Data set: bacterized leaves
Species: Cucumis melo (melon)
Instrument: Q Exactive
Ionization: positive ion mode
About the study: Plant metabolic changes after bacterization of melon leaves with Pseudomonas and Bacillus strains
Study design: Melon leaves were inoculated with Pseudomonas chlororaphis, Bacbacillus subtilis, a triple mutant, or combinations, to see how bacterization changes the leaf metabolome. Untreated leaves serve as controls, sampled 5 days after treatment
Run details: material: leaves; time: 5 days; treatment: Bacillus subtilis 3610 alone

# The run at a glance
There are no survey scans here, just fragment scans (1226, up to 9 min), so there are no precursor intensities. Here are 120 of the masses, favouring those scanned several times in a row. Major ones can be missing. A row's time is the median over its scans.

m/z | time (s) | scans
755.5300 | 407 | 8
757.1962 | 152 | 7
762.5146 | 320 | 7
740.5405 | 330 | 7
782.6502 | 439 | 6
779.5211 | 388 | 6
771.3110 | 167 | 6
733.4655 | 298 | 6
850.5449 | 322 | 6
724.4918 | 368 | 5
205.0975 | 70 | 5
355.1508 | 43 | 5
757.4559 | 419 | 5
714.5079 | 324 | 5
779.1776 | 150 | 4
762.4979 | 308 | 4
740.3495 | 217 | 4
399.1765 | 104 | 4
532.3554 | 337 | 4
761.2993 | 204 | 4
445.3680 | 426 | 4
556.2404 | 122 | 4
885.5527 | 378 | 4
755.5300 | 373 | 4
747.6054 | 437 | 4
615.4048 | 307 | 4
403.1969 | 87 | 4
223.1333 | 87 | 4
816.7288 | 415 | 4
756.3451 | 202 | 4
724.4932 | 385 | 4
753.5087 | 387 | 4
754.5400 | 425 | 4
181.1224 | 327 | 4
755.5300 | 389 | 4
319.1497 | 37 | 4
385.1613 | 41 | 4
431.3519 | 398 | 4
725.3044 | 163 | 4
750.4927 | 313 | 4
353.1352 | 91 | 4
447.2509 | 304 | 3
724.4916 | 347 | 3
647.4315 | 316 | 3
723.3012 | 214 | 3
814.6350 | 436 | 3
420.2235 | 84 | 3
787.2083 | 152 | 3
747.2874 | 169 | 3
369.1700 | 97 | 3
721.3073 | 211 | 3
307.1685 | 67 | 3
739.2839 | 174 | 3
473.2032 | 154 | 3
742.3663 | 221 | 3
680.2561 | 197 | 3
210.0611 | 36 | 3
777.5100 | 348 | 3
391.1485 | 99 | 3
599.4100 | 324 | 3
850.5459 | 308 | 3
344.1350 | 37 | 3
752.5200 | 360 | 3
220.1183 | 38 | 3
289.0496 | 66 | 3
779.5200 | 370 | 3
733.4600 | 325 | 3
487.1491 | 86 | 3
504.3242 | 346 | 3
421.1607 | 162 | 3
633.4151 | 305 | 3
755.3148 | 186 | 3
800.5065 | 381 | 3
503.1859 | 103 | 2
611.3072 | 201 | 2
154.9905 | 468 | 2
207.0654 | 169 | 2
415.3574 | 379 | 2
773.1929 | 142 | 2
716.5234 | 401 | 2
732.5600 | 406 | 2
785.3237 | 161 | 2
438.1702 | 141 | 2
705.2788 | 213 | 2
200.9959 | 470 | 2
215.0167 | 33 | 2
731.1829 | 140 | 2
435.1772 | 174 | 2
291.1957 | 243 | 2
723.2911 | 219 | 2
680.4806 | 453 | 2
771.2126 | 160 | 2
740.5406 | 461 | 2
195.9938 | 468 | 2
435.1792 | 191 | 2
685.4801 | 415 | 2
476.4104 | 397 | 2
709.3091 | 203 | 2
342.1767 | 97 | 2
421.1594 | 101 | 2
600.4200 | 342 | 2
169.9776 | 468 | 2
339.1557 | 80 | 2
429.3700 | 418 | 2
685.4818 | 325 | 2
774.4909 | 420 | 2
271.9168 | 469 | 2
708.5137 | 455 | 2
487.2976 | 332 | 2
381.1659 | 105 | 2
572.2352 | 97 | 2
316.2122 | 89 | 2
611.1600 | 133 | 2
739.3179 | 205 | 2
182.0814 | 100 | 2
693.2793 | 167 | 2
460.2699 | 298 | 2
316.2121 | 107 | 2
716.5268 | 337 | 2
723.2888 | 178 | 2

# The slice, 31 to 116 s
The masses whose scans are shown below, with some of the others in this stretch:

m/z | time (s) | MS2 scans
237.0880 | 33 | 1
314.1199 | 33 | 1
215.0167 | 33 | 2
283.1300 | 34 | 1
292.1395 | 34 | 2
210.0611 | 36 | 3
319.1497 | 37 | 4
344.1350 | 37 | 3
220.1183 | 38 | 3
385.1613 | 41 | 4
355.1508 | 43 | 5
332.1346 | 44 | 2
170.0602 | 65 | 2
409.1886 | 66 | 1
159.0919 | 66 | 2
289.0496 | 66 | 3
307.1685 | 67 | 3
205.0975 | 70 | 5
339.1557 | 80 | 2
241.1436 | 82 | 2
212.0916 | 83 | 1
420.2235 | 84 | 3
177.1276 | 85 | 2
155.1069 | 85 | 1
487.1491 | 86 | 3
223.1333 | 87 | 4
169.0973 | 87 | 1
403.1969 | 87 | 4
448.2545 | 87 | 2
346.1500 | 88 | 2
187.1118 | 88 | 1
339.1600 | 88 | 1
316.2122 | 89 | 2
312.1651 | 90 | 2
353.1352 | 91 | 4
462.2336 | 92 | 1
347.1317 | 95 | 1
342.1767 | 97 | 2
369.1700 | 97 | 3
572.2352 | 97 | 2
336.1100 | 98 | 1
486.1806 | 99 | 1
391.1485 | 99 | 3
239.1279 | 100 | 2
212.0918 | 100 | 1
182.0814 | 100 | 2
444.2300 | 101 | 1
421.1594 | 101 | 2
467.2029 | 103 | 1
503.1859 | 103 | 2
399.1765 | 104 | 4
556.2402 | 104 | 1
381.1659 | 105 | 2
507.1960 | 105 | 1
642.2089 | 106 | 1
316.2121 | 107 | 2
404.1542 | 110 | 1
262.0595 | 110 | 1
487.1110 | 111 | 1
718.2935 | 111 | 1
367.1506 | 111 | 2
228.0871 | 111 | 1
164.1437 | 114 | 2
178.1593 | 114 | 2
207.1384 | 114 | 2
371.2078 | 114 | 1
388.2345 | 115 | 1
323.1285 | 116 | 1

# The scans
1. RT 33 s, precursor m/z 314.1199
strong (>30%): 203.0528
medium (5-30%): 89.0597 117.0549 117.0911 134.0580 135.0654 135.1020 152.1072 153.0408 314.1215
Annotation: Tentative composition C12H21NNaO7+. This ion alone may not settle the call. (p = 0.73).
Fragment ions: m/z 314.1215 C12H21NNaO7+ precursor; m/z 203.0528 C6H12NaO6+; m/z 152.1072 C9H14NO+; m/z 135.1020 C6H15O3+; m/z 135.0654 C5H11O4+; m/z 134.0580 C6H9NNaO+; m/z 117.0911 C6H13O2+; m/z 117.0549 C5H9O3+; m/z 89.0597 C4H9O2+

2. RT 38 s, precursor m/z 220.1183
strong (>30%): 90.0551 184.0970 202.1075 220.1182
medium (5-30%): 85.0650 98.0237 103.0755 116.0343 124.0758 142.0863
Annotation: Putatively pantothenic acid (C9H17NO5, [M+H]+): CC(C)(CO)C(O)C(=O)NCCC(=O)O. (Organooxygen compounds).
Fragment ions: m/z 220.1182 C9H18NO5+ precursor; m/z 202.1075 C9H16NO4+ (loss of H2O); m/z 184.0970 C9H14NO3+ (loss of 2 H2O); m/z 142.0863 C7H12NO2+ (loss of C2H6O3); m/z 124.0758 C7H10NO+; m/z 116.0343 C4H6NO3+; m/z 103.0755 C5H11O2+; m/z 98.0237 C4H4NO2+; m/z 90.0551 C3H8NO2+; m/z 85.0650 C5H9O+

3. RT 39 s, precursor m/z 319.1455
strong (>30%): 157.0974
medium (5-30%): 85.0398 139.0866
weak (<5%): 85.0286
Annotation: By mass alone: 157.0974 C7H13N2O2+, 85.0398 C3H5N2O+. Tentative formulas, best first: C20H19N2O2+, score 0.21. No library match.

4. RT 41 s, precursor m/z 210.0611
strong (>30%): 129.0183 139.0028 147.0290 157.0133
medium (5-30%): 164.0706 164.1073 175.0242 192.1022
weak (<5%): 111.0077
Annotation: [M+NH4]+ of Citric acid (C6H8O7); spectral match. O=C(O)CC(O)(CC(=O)O)C(=O)O. Class: Carboxylic acids and derivatives.
Fragment ions: m/z 175.0242 C6H7O6+ (loss of H2O + NH3); m/z 157.0133 C6H5O5+ (loss of 2 H2O + NH3); m/z 147.0290 C5H7O5+ (loss of CH5NO2); m/z 129.0183 C5H5O4+; m/z 111.0077 C5H3O3+

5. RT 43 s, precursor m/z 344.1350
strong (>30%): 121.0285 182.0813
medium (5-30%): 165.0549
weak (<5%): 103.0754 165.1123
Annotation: Composition C15H22NO8+; not identified further. (p = 0.99).
Fragment ions: m/z 182.0813 C9H12NO3+; m/z 165.0549 C9H9O3+; m/z 121.0285 C7H5O2+

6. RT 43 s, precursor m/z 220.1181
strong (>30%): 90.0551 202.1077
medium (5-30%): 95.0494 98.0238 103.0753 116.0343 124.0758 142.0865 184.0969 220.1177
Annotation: C9H17NO5, seen as [M+H]+. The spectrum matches pantothenic acid, CC(C)(CO)C(O)C(=O)NCCC(=O)O (MSI level 2). Compound class: Organic oxygen compounds > Organooxygen compounds.
Fragment ions: m/z 220.1177 C9H18NO5+ precursor; m/z 202.1077 C9H16NO4+ (loss of H2O); m/z 184.0969 C9H14NO3+ (loss of 2 H2O); m/z 142.0865 C7H12NO2+ (loss of C2H6O3); m/z 124.0758 C7H10NO+; m/z 116.0343 C4H6NO3+; m/z 103.0753 C5H11O2+; m/z 98.0238 C4H4NO2+; m/z 95.0494 C6H7O+; m/z 90.0551 C3H8NO2+

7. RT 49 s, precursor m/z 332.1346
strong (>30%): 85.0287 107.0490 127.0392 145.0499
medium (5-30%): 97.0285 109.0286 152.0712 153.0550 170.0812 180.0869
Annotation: Composition C14H22NO8+; not identified further. (p = 1.00). Likely class: Organooxygen compounds.
Fragment ions: m/z 180.0869 C6H14NO5+; m/z 170.0812 C8H12NO3+; m/z 153.0550 C8H9O3+; m/z 152.0712 C8H10NO2+; m/z 145.0499 C6H9O4+; m/z 127.0392 C6H7O3+; m/z 109.0286 C6H5O2+; m/z 107.0490 C7H7O+; m/z 97.0285 C5H5O2+; m/z 85.0287 C4H5O2+

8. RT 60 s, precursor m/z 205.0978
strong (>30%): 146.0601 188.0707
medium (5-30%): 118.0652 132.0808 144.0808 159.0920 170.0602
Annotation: Level 2: Tryptophan | C11H12N2O2 | [M+H]+ | NC(Cc1c[nH]c2ccccc12)C(=O)O Ambiguous: O=C(O)CNCc1c[nH]c2ccccc12 fits too. Belongs to Organoheterocyclic compounds / Indoles and derivatives.
Fragment ions: m/z 188.0707 C11H10NO2+ (loss of NH3); m/z 170.0602 C11H8NO+ (loss of H2O + NH3); m/z 159.0920 C10H11N2+ (loss of CH2O2); m/z 146.0601 C9H8NO+ (loss of C2H5NO); m/z 144.0808 C10H10N+ (loss of CH3NO2); m/z 132.0808 C9H10N+ (loss of C2H3NO2); m/z 118.0652 C8H8N+ (loss of C3H5NO2)

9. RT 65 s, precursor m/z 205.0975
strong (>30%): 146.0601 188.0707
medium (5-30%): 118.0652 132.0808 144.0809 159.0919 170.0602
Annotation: Level 2: Tryptophan | C11H12N2O2 | [M+H]+ | NC(Cc1c[nH]c2ccccc12)C(=O)O Alternative with the same formula: O=C(O)CNCc1c[nH]c2ccccc12. Class: Organoheterocyclic compounds / Indoles and derivatives.
Fragment ions: m/z 188.0707 C11H10NO2+ (loss of NH3); m/z 170.0602 C11H8NO+ (loss of H2O + NH3); m/z 159.0919 C10H11N2+ (loss of CH2O2); m/z 146.0601 C9H8NO+ (loss of C2H5NO); m/z 144.0809 C10H10N+ (loss of CH3NO2); m/z 132.0808 C9H10N+ (loss of C2H3NO2); m/z 118.0652 C8H8N+ (loss of C3H5NO2)

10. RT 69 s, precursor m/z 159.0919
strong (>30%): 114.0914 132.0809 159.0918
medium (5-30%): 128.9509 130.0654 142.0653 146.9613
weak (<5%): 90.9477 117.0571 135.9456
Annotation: Composition C10H11N2+; not identified further. (p = 1.00).
Fragment ions: m/z 159.0918 C10H11N2+ precursor; m/z 142.0653 C10H8N+ (loss of NH3); m/z 132.0809 C9H10N+ (loss of HCN); m/z 130.0654 C9H8N+ (loss of CH3N)

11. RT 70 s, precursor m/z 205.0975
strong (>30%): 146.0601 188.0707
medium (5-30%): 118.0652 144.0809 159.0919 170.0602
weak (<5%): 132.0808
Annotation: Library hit: Tryptophan; C11H12N2O2; [M+H]+; NC(Cc1c[nH]c2ccccc12)C(=O)O. Could also be O=C(O)CNCc1c[nH]c2ccccc12. (Organoheterocyclic compounds > Indoles and derivatives).
Fragment ions: m/z 188.0707 C11H10NO2+ (loss of NH3); m/z 170.0602 C11H8NO+ (loss of H2O + NH3); m/z 159.0919 C10H11N2+ (loss of CH2O2); m/z 146.0601 C9H8NO+ (loss of C2H5NO); m/z 144.0809 C10H10N+ (loss of CH3NO2); m/z 132.0808 C9H10N+ (loss of C2H3NO2); m/z 118.0652 C8H8N+ (loss of C3H5NO2)

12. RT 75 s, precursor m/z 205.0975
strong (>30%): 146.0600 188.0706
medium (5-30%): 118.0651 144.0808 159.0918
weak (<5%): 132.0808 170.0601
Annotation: C11H12N2O2, seen as [M+H]+. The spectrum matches Tryptophan, NC(Cc1c[nH]c2ccccc12)C(=O)O (MSI level 2). Ambiguous: O=C(O)CNCc1c[nH]c2ccccc12 fits too. Compound class: Organoheterocyclic compounds / Indoles and derivatives.
Fragment ions: m/z 188.0706 C11H10NO2+ (loss of NH3); m/z 170.0601 C11H8NO+ (loss of H2O + NH3); m/z 159.0918 C10H11N2+ (loss of CH2O2); m/z 146.0600 C9H8NO+ (loss of C2H5NO); m/z 144.0808 C10H10N+ (loss of CH3NO2); m/z 132.0808 C9H10N+ (loss of C2H3NO2); m/z 118.0651 C8H8N+ (loss of C3H5NO2)

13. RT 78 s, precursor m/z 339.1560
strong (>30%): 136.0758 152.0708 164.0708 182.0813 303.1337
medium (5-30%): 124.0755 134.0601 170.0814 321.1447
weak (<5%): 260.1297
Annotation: Composition C16H23N2O6+; not identified further. (p = 0.93).
Fragment ions: m/z 321.1447 C16H21N2O5+ (loss of H2O); m/z 303.1337 C16H19N2O4+ (loss of 2 H2O); m/z 182.0813 C9H12NO3+; m/z 170.0814 C8H12NO3+; m/z 164.0708 C9H10NO2+; m/z 152.0708 C8H10NO2+; m/z 136.0758 C8H10NO+; m/z 134.0601 C8H8NO+; m/z 124.0755 C7H10NO+

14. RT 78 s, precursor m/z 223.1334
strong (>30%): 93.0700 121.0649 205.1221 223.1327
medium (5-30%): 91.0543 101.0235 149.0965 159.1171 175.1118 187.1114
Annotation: Composition C13H19O3+; not identified further. (p = 1.00).
Fragment ions: m/z 223.1327 C13H19O3+ precursor; m/z 205.1221 C13H17O2+ (loss of H2O); m/z 187.1114 C13H15O+ (loss of 2 H2O); m/z 175.1118 C12H15O+ (loss of CH4O2); m/z 159.1171 C12H15+ (loss of CH2O2 + H2O); m/z 149.0965 C10H13O+ (loss of C3H6O2); m/z 121.0649 C8H9O+; m/z 101.0235 C4H5O3+; m/z 93.0700 C7H9+; m/z 91.0543 C7H7+

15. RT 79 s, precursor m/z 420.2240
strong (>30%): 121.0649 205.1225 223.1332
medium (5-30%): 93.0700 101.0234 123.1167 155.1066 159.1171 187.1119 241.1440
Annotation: Ion C19H34NO9+, likely [M+NH4]+ of C19H30O9; structure open. (p = 0.96).
Fragment ions: m/z 241.1440 C13H21O4+; m/z 223.1332 C13H19O3+; m/z 205.1225 C13H17O2+; m/z 187.1119 C13H15O+; m/z 159.1171 C12H15+; m/z 155.1066 C9H15O2+; m/z 123.1167 C9H15+; m/z 121.0649 C8H9O+; m/z 101.0234 C4H5O3+; m/z 93.0700 C7H9+

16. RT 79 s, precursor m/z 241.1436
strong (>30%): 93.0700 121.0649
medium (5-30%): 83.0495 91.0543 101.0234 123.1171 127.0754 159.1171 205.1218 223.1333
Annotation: Composition C13H21O4+; not identified further. (p = 0.99).
Fragment ions: m/z 223.1333 C13H19O3+ (loss of H2O); m/z 205.1218 C13H17O2+ (loss of 2 H2O); m/z 159.1171 C12H15+; m/z 127.0754 C7H11O2+; m/z 123.1171 C9H15+; m/z 121.0649 C8H9O+; m/z 101.0234 C4H5O3+; m/z 93.0700 C7H9+; m/z 91.0543 C7H7+; m/z 83.0495 C5H7O+

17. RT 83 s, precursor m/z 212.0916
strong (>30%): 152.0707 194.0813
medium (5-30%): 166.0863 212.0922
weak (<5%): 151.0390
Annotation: Ion C10H14NO4+, likely [M+H]+ of C10H13NO4; structure open. (p = 0.89).
Fragment ions: m/z 212.0922 C10H14NO4+ precursor; m/z 194.0813 C10H12NO3+ (loss of H2O); m/z 166.0863 C9H12NO2+ (loss of CH2O2); m/z 152.0707 C8H10NO2+ (loss of C2H4O2)

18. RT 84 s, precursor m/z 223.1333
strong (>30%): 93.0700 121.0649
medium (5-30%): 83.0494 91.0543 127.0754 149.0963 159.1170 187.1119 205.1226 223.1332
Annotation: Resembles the [M+H-H2O]+ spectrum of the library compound (CC(=O)CCCCC(=O)CCCCC(=O)O, m/z 211.1329); the precursor differs by +C. That gives C13H19O3+. The formula is firmer than the structure.
Fragment ions: m/z 223.1332 C13H19O3+ precursor; m/z 205.1226 C13H17O2+ (loss of H2O); m/z 187.1119 C13H15O+ (loss of 2 H2O); m/z 159.1170 C12H15+ (loss of CH2O2 + H2O); m/z 127.0754 C7H11O2+ (loss of C6H8O); m/z 121.0649 C8H9O+; m/z 93.0700 C7H9+; m/z 91.0543 C7H7+; m/z 83.0494 C5H7O+

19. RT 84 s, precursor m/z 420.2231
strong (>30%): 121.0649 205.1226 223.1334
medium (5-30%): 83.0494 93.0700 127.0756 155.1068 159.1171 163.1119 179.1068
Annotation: Ion C19H34NO9+, likely [M+NH4]+ of C19H30O9; structure open. (p = 0.97).
Fragment ions: m/z 223.1334 C13H19O3+; m/z 205.1226 C13H17O2+; m/z 179.1068 C11H15O2+; m/z 163.1119 C11H15O+; m/z 159.1171 C12H15+; m/z 155.1068 C9H15O2+; m/z 127.0756 C7H11O2+; m/z 121.0649 C8H9O+; m/z 93.0700 C7H9+; m/z 83.0494 C5H7O+

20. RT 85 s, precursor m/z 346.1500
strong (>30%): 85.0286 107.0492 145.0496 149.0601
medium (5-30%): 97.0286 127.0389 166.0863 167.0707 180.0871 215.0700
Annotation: Composition C15H24NO8+; not identified further. (p = 1.00). Likely class: Organooxygen compounds.
Fragment ions: m/z 215.0700 C13H11O3+; m/z 180.0871 C6H14NO5+; m/z 167.0707 C9H11O3+; m/z 166.0863 C9H12NO2+; m/z 149.0601 C9H9O2+; m/z 145.0496 C6H9O4+; m/z 127.0389 C6H7O3+; m/z 107.0492 C7H7O+; m/z 97.0286 C5H5O2+; m/z 85.0286 C4H5O2+

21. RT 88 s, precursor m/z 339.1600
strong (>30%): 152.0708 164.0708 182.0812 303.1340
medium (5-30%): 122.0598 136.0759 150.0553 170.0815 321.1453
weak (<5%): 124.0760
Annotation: By mass alone: 152.0708 C8H10NO2+, 136.0759 C8H10NO+. No confident formula. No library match.

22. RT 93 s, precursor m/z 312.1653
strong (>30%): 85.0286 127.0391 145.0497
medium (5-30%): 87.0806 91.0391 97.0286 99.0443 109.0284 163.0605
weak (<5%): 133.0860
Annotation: Ion C12H26NO8+, likely [M+NH4]+ of C12H22O8; structure open. (p = 1.00).
Fragment ions: m/z 163.0605 C6H11O5+; m/z 145.0497 C6H9O4+; m/z 127.0391 C6H7O3+; m/z 109.0284 C6H5O2+; m/z 99.0443 C5H7O2+; m/z 97.0286 C5H5O2+; m/z 91.0391 C3H7O3+; m/z 87.0806 C5H11O+; m/z 85.0286 C4H5O2+

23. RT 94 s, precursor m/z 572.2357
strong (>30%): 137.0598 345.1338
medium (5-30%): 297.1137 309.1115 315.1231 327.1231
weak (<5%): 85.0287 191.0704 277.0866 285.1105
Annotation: Ion C26H38NO13+, likely [M+NH4]+ of C26H34O13; structure open. (p = 1.00).
Fragment ions: m/z 345.1338 C19H21O6+; m/z 315.1231 C18H19O5+; m/z 309.1115 C19H17O4+; m/z 297.1137 C18H17O4+; m/z 137.0598 C8H9O2+; m/z 85.0287 C4H5O2+
Possible structures for C26H34O13 [M+NH4]+ (probability): COc1cc(C2OCC(O)(Cc3ccc(OC4OC(CO)C(O)C(O)C4O)c(OC)c3)C2(O)CO)ccc1O 0.06; COc1cc(CC2(O)COC(c3ccc(OC4OC(CO)C(O)C(O)C4O)c(OC)c3)C2(O)CO)ccc1O 0.04; other 0.90

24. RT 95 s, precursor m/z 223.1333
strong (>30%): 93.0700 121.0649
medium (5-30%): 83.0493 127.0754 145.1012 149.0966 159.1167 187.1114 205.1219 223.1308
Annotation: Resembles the [M+H-H2O]+ spectrum of a known compound (CC(=O)CCCCC(=O)CCCCC(=O)O, m/z 211.1329); the precursor differs by +C. Ion formula C13H19O3+. The link is tentative.
Fragment ions: m/z 223.1308 C13H19O3+ precursor; m/z 205.1219 C13H17O2+ (loss of H2O); m/z 187.1114 C13H15O+ (loss of 2 H2O); m/z 159.1167 C12H15+ (loss of CH2O2 + H2O); m/z 145.1012 C11H13+ (loss of C2H6O3); m/z 127.0754 C7H11O2+ (loss of C6H8O); m/z 121.0649 C8H9O+; m/z 93.0700 C7H9+; m/z 83.0493 C5H7O+

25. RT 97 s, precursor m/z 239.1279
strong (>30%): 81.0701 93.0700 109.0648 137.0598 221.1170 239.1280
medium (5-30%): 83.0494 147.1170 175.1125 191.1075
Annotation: Ion C13H19O4+, likely [M+H]+ of C13H18O4; structure open. (p = 0.76).
Fragment ions: m/z 239.1280 C13H19O4+ precursor; m/z 221.1170 C13H17O3+ (loss of H2O); m/z 191.1075 C12H15O2+ (loss of CH4O2); m/z 175.1125 C12H15O+ (loss of CH2O2 + H2O); m/z 147.1170 C11H15+ (loss of C2H4O4); m/z 137.0598 C8H9O2+; m/z 109.0648 C7H9O+; m/z 93.0700 C7H9+; m/z 83.0494 C5H7O+; m/z 81.0701 C6H9+

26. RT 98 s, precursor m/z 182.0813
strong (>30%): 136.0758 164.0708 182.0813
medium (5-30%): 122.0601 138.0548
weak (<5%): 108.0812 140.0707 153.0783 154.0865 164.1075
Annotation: Composition C9H12NO3+; not identified further. (p = 1.00).
Fragment ions: m/z 182.0813 C9H12NO3+ precursor; m/z 164.0708 C9H10NO2+ (loss of H2O); m/z 138.0548 C7H8NO2+ (loss of C2H4O); m/z 136.0758 C8H10NO+ (loss of CH2O2); m/z 122.0601 C7H8NO+ (loss of C2H4O2)

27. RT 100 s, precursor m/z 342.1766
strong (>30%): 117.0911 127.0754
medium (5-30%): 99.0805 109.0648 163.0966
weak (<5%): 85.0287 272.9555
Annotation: Ion C13H28NO9+, likely [M+NH4]+ of C13H24O9; structure open. (p = 0.99). Likely class: Fatty Acyls.
Fragment ions: m/z 163.0966 C7H15O4+; m/z 127.0754 C7H11O2+; m/z 117.0911 C6H13O2+; m/z 109.0648 C7H9O+; m/z 99.0805 C6H11O+; m/z 85.0287 C4H5O2+

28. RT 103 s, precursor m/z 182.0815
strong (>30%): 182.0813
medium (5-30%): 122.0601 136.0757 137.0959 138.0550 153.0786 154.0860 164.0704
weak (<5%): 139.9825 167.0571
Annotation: Ion C9H12NO3+, likely [M+H]+ of C9H11NO3; structure open. (p = 0.71).
Fragment ions: m/z 182.0813 C9H12NO3+ precursor; m/z 167.0571 C8H9NO3+•; m/z 164.0704 C9H10NO2+ (loss of H2O); m/z 154.0860 C8H12NO2+ (loss of CO); m/z 153.0786 C8H11NO2+•; m/z 138.0550 C7H8NO2+ (loss of C2H4O); m/z 136.0757 C8H10NO+ (loss of CH2O2); m/z 122.0601 C7H8NO+ (loss of C2H4O2)

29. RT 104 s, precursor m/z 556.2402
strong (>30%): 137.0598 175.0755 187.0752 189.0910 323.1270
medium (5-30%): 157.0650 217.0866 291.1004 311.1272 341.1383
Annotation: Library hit: COc1cc(C(O)C2COC(c3ccc(OC4OC(CO)C(O)C(O)C4O)c(OC)c3)C2CO)ccc1O; C26H34O12; [M+NH4]+. Isomers are not excluded. Class: Lignans, neolignans and related compounds / Lignan glycosides.
Fragment ions: m/z 217.0866 C13H13O3+; m/z 189.0910 C12H13O2+; m/z 187.0752 C12H11O2+; m/z 175.0755 C11H11O2+; m/z 157.0650 C11H9O+; m/z 137.0598 C8H9O2+

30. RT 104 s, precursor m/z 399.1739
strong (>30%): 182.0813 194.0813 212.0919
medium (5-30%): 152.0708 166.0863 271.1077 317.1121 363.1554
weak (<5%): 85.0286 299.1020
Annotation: Best formula C22H23FN2O4 as [M+H]+; not identified further.
Fragment ions: m/z 299.1020 C16H15N2O4+; m/z 271.1077 C15H15N2O3+; m/z 212.0919 C10H14NO4+; m/z 194.0813 C10H12NO3+; m/z 182.0813 C9H12NO3+; m/z 166.0863 C9H12NO2+; m/z 152.0708 C8H10NO2+; m/z 85.0286 C4H5O2+

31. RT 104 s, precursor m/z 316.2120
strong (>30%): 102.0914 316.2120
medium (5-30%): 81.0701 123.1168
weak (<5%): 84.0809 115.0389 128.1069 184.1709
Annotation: Ion C16H30NO5+, likely [M+H]+ of C16H29NO5; structure open. (p = 0.91). Likely class: Fatty Acyls.
Fragment ions: m/z 316.2120 C16H30NO5+ precursor; m/z 128.1069 C7H14NO+; m/z 123.1168 C9H15+; m/z 115.0389 C5H7O3+; m/z 102.0914 C5H12NO+; m/z 84.0809 C5H10N+; m/z 81.0701 C6H9+
Possible structures for C16H29NO5 [M+H]+ (probability): COC(=O)CCC(=O)OCCN1C(C)(C)CC(O)CC1(C)C 0.11; CC1(C)CC(OC(=O)CCCC(=O)O)CC(C)(C)N1CCO (in silico) 0.03; COC(=O)CCC(=O)OC1CC(C)(C)N(CCO)C(C)(C)C1 (in silico) 0.03; other 0.83

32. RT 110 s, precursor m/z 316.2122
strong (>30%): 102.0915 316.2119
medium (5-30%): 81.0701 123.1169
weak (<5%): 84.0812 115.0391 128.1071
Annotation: Ion C16H30NO5+, likely [M+H]+ of C16H29NO5; structure open. (p = 0.91). Likely class: Fatty Acyls.
Fragment ions: m/z 316.2119 C16H30NO5+ precursor; m/z 123.1169 C9H15+; m/z 102.0915 C5H12NO+; m/z 84.0812 C5H10N+; m/z 81.0701 C6H9+
Possible structures for C16H29NO5 [M+H]+ (probability): COC(=O)CCC(=O)OCCN1C(C)(C)CC(O)CC1(C)C 0.11; CC1(C)CC(OC(=O)CCCC(=O)O)CC(C)(C)N1CCO (in silico) 0.03; COC(=O)CCC(=O)OC1CC(C)(C)N(CCO)C(C)(C)C1 (in silico) 0.03; other 0.83

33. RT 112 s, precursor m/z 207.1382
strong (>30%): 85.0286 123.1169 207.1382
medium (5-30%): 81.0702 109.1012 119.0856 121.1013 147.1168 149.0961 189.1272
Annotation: Composition C13H19O2+; not identified further. Possibly formed in the source. (p = 1.00).
Fragment ions: m/z 207.1382 C13H19O2+ precursor; m/z 189.1272 C13H17O+ (loss of H2O); m/z 149.0961 C10H13O+ (loss of C3H6O); m/z 147.1168 C11H15+ (loss of C2H4O2); m/z 123.1169 C9H15+ (loss of C4H4O2); m/z 121.1013 C9H13+ (loss of C4H6O2); m/z 119.0856 C9H11+ (loss of C4H8O2); m/z 109.1012 C8H13+ (loss of C5H6O2); m/z 85.0286 C4H5O2+; m/z 81.0702 C6H9+

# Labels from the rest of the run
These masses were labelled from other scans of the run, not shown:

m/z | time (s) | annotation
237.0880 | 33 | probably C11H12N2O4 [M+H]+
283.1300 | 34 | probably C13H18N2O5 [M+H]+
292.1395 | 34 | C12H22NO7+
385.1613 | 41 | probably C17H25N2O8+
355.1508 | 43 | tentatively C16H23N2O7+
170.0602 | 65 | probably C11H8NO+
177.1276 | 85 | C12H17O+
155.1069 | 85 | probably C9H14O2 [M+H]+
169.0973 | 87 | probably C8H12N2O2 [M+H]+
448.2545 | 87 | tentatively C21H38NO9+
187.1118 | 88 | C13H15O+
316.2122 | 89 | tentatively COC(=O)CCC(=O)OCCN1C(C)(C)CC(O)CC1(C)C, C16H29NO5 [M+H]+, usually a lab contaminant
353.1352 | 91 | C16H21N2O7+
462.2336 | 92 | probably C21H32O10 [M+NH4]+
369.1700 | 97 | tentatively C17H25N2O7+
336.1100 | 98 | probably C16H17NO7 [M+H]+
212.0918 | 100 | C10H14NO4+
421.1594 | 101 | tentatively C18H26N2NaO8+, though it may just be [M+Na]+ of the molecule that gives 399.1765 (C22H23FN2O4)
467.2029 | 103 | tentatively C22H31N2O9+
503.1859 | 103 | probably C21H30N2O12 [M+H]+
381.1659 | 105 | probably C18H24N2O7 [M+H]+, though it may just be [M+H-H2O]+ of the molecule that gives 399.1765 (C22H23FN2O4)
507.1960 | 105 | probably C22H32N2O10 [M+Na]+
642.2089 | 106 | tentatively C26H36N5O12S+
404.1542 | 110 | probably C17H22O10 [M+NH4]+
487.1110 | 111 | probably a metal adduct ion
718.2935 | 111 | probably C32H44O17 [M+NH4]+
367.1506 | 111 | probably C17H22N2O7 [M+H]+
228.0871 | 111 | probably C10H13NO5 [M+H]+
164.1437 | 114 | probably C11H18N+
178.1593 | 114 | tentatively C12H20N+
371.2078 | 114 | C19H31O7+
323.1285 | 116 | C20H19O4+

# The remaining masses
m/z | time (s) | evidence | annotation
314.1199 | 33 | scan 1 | tentatively C12H21NNaO7+
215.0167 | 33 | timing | probably [M+Na]+ of the molecule that gives 210.0611 (putatively Citric acid)
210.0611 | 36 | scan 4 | putatively Citric acid, C6H8O7 [M+NH4]+
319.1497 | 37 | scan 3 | unassigned
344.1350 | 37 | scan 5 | C15H22NO8+
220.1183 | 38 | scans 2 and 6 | putatively pantothenic acid, C9H17NO5 [M+H]+
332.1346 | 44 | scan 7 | C14H22NO8+
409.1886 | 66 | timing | probably [2M+H]+ of the molecule that gives 205.0975 (putatively Tryptophan or an isomer)
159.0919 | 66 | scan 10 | C10H11N2+
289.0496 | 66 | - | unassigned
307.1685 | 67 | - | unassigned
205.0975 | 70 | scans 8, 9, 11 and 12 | putatively Tryptophan or an isomer, C11H12N2O2 [M+H]+
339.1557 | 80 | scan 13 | C16H23N2O6+
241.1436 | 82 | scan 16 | C13H21O4+
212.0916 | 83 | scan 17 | probably C10H13NO4 [M+H]+
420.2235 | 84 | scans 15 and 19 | probably C19H30O9 [M+NH4]+
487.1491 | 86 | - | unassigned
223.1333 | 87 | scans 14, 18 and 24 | C13H19O3+
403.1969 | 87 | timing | probably [M+H]+ of the molecule that gives 420.2235 (C19H30O9)
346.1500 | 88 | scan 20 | C15H24NO8+
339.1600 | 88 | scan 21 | unassigned
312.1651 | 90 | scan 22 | probably C12H22O8 [M+NH4]+
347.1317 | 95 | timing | probably [M+Na]+ of the molecule that gives 342.1767 (C13H24O9)
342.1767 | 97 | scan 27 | probably C13H24O9 [M+NH4]+
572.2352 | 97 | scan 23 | probably C26H34O13 [M+NH4]+
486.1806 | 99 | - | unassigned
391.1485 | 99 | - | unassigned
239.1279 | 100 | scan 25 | probably C13H18O4 [M+H]+
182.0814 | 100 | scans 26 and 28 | probably C9H11NO3 [M+H]+
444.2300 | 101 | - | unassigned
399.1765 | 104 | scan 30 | probably C22H23FN2O4 [M+H]+
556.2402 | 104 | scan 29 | putatively COc1cc(C(O)C2COC(c3ccc(OC4OC(CO)C(O)C(O)C4O)c(OC)c3)C2CO)ccc1O or an isomer, C26H34O12 [M+NH4]+
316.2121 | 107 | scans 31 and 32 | probably C16H29NO5 [M+H]+
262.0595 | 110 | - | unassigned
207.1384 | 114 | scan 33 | C13H19O2+
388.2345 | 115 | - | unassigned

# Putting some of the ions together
- At 36 s, 2 masses probably come from one molecule, putatively Citric acid (C6H8O7): 210.0611 [M+NH4]+ and 215.0167 [M+Na]+.
- At 70 s, 2 masses probably come from one molecule, putatively Tryptophan or an isomer (C11H12N2O2): 205.0975 [M+H]+ and 409.1886 [2M+H]+.
- At 84 s, 2 masses probably come from one molecule, C19H30O9: 420.2235 [M+NH4]+ and 403.1969 [M+H]+.
- At 97 s, 2 masses probably come from one molecule, C13H24O9: 342.1767 [M+NH4]+ and 347.1317 [M+Na]+.